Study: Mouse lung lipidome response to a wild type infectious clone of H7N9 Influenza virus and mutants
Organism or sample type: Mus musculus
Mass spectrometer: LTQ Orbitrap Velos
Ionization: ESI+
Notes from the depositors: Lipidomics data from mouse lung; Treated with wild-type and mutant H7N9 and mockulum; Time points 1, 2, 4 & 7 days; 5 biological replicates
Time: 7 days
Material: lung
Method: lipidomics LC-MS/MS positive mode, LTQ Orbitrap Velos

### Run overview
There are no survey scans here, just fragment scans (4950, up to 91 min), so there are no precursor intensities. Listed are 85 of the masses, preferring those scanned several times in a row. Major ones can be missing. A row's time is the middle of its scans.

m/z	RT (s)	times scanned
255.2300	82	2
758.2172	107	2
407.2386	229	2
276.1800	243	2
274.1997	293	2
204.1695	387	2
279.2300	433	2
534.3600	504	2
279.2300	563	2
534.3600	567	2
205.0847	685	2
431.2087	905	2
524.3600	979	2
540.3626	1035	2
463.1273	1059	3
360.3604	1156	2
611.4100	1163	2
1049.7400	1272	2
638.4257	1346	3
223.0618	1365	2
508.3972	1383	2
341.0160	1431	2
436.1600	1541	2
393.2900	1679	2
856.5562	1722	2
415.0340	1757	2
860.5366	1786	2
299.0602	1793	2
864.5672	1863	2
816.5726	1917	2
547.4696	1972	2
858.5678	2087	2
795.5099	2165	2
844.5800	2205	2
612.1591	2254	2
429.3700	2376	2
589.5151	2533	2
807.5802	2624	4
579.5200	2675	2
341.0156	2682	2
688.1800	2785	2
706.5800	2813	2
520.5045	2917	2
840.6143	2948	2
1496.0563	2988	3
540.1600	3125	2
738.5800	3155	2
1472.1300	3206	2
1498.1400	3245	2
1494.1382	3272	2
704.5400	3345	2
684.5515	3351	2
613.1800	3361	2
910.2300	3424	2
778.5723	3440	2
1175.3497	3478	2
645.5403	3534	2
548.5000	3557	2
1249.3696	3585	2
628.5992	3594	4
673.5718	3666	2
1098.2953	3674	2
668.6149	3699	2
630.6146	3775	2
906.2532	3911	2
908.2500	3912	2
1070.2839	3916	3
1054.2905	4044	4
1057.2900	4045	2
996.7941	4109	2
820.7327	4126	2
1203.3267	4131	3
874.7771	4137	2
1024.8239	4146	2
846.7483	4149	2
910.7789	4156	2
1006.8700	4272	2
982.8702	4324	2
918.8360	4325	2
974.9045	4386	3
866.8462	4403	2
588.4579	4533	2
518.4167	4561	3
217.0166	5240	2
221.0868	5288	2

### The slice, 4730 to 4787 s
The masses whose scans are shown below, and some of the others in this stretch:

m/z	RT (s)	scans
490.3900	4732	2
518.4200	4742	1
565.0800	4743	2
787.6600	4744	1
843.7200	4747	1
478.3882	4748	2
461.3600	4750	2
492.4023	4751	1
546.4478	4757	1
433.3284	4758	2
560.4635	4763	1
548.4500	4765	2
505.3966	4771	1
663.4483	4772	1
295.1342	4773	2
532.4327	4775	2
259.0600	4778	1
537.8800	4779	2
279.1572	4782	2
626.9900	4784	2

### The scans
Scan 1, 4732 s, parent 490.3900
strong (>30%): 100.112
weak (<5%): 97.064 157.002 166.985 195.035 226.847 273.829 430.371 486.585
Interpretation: Fragments with one fitting formula: 100.112 C6H14N+. Candidate ion formulas, none certain: C27H56NO4S+ 0.10.

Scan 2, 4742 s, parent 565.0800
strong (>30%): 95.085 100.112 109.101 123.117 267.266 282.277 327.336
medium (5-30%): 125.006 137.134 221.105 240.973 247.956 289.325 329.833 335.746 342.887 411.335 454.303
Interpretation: Tentative composition C16H27N2O16P2+. A better scan would help confirm this.

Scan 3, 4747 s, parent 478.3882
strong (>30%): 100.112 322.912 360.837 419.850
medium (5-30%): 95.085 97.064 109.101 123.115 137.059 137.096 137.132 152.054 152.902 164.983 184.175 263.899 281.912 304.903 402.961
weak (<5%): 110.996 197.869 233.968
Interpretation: Fragments with one fitting formula: 137.132 C10H17+, 137.096 C9H13O+, 109.101 C8H13+, 100.112 C6H14N+, 97.064 C6H9O+, 95.085 C7H11+.

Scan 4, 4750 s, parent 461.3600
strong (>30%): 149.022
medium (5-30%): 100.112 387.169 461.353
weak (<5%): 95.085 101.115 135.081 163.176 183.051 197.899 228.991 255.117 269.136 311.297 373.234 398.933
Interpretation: Ion C29H49O4+, likely [M+H]+ of C29H48O4; structure open. Estimated probability 0.91. Class: Benzene and substituted derivatives.
Annotated peaks: 149.022 C8H5O3+
Candidates for C29H48O4 [M+H]+, with the chance of each: 1-O-decyl 2-O-undecyl benzene-1,2-dicarboxylate, CCCCCCCCCCCOC(=O)c1ccccc1C(=O)OCCCCCCCCCC: 0.16; 2-henicosoxycarbonylbenzoic acid, CCCCCCCCCCCCCCCCCCCCCOC(=O)c1ccccc1C(=O)O: 0.10; 2-O-heptan-2-yl 1-O-tetradecyl benzene-1,2-dicarboxylate, CCCCCCCCCCCCCCOC(=O)c1ccccc1C(=O)OC(C)CCCCC: 0.03; none of these: 0.71

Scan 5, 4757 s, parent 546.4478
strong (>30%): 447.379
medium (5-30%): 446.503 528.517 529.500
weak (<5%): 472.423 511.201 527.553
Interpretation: Candidate ion formulas, none certain: C34H60NO4+ 0.22.

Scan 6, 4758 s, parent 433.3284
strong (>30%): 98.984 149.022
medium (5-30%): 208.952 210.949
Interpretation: Tentative composition C27H45O4+. Much of the strong signal is not assigned to this ion.

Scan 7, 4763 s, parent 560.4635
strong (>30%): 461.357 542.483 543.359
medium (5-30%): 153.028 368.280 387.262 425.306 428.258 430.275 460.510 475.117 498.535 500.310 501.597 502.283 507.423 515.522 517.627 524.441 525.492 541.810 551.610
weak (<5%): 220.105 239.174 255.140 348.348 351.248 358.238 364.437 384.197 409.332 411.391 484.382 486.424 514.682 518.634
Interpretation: Tentative composition C35H62NO4+. A better scan would help confirm this. Much of the strong signal is not assigned to this ion.

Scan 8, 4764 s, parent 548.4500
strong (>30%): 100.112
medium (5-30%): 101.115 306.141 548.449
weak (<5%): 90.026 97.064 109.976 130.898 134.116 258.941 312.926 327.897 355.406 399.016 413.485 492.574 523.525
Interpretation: Fragments with one fitting formula: 100.112 C6H14N+. Candidate ion formulas, none certain: C30H62NO7+ 0.13.

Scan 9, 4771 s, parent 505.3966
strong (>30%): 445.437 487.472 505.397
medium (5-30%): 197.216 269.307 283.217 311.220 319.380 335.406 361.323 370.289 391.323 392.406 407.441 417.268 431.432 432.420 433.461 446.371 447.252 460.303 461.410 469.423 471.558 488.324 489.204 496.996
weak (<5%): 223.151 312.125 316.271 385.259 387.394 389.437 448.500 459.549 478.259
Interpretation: Tentative composition C30H53N2O4+. A better scan would help confirm this. Much of the strong signal is not assigned to this ion.

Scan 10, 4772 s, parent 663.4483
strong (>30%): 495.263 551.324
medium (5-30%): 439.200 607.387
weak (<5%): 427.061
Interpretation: [M+H]+ of C42H63O4P, probably Tris(2,4-di-tert-butylphenyl)phosphate, CC(C)(C)c1ccc(OP(=O)(Oc2ccc(C(C)(C)C)cc2C(C)(C)C)Oc2ccc(C(C)(C)C)cc2C(C)(C)C)c(C(C)(C)C)c1. Estimated probability 0.80. Class: Organic phosphoric acids and derivatives.
Annotated peaks: 439.200 C26H32O4P+; 495.263 C30H40O4P+ (C12H24 lost); 551.324 C34H48O4P+ (C8H16 lost); 607.387 C38H56O4P+ (C4H8 lost)
Candidates for C42H63O4P [M+H]+, with the chance of each: Tris(2,4-di-tert-butylphenyl)phosphate, CC(C)(C)c1ccc(OP(=O)(Oc2ccc(C(C)(C)C)cc2C(C)(C)C)Oc2ccc(C(C)(C)C)cc2C(C)(C)C)c(C(C)(C)C)c1: 0.80; tris(3,5-ditert-butylphenyl) phosphate, CC(C)(C)c1cc(OP(=O)(Oc2cc(C(C)(C)C)cc(C(C)(C)C)c2)Oc2cc(C(C)(C)C)cc(C(C)(C)C)c2)cc(C(C)(C)C)c1: 0.04; none of these: 0.16

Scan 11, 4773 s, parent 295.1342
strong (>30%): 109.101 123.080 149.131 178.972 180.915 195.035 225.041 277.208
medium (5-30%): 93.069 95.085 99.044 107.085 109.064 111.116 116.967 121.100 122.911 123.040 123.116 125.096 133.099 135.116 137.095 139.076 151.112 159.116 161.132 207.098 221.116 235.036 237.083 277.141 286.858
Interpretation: Fragments with one fitting formula: 161.132 C12H17+, 159.116 C12H15+, 151.112 C10H15O+, 149.131 C11H17+, 135.116 C10H15+, 125.096 C8H13O+, 123.116 C9H15+, 123.080 C8H11O+, 121.100 C9H13+, 111.116 C8H15+, 109.101 C8H13+, 109.064 C7H9O+, 107.085 C8H11+, 99.044 C5H7O2+, 95.085 C7H11+, 93.069 C7H9+.

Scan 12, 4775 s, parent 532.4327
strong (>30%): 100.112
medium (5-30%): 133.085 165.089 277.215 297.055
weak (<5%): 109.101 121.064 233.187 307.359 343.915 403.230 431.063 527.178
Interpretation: Tentative composition C33H58NO4+. A better scan would help confirm this. Estimated probability 0.75.
Annotated peaks: 100.112 C6H14N+; 165.089 C10H13O2+; 277.215 C18H29O2+

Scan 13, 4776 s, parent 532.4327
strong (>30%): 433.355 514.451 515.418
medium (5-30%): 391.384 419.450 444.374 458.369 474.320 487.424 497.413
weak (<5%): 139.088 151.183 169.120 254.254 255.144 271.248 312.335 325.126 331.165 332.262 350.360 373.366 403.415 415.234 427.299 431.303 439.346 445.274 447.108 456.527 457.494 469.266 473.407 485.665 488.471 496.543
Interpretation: Tentative composition C33H58NO4+. A better scan would help confirm this. Much of the strong signal is not assigned to this ion.

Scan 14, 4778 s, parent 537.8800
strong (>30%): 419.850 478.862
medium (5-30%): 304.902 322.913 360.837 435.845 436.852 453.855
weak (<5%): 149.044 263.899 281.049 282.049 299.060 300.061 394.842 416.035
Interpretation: Likely inorganic or metal-containing ion. Estimated probability 0.80.

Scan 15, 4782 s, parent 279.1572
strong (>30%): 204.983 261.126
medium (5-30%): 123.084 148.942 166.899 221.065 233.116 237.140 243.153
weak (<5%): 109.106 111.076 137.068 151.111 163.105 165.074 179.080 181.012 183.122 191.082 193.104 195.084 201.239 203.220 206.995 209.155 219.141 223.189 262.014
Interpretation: Tentative composition C16H23O4+. Much of the strong signal is not assigned to this ion.

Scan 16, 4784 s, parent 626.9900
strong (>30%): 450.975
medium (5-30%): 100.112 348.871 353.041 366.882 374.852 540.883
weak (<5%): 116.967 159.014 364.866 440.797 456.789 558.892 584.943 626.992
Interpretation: Likely inorganic or metal-containing ion. Estimated probability 0.80.

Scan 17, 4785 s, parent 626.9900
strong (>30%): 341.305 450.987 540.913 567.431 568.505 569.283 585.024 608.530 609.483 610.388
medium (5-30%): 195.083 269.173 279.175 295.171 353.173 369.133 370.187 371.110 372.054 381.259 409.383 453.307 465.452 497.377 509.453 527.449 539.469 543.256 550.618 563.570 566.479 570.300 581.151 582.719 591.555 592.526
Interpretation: Likely inorganic or metal-containing ion. A better scan would help confirm this. Estimated probability 0.78.

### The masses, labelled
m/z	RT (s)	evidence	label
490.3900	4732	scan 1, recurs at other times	unassigned (perhaps background, or a peak's tail)
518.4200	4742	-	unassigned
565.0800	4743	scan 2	tentatively C16H27N2O16P2+
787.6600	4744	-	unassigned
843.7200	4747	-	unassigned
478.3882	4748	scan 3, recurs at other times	unassigned (perhaps background, or a peak's tail)
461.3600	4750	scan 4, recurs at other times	probably C29H48O4 [M+H]+ (perhaps background, or a peak's tail)
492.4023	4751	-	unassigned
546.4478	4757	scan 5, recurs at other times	unassigned (perhaps background, or a peak's tail)
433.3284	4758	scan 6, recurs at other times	tentatively C27H45O4+ (the spectrum may be mixed) (perhaps background, or a peak's tail)
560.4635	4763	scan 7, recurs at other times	tentatively C35H62NO4+ (the spectrum may be mixed) (perhaps background, or a peak's tail)
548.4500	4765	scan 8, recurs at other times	unassigned (perhaps background, or a peak's tail)
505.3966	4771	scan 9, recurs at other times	tentatively C30H53N2O4+ (the spectrum may be mixed) (perhaps background, or a peak's tail)
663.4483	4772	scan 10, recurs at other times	likely Tris(2,4-di-tert-butylphenyl)phosphate, C42H63O4P [M+H]+, usually a lab contaminant (perhaps background, or a peak's tail)
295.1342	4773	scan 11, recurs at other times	unassigned (perhaps background, or a peak's tail)
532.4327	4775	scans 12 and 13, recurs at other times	tentatively C33H58NO4+ (perhaps background, or a peak's tail)
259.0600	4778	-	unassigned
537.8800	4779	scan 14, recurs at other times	probably an inorganic or metal-containing ion (perhaps background, or a peak's tail)
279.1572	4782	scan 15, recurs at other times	tentatively C16H23O4+ (the spectrum may be mixed) (perhaps background, or a peak's tail)
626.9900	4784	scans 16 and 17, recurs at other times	probably an inorganic or metal-containing ion (perhaps background, or a peak's tail)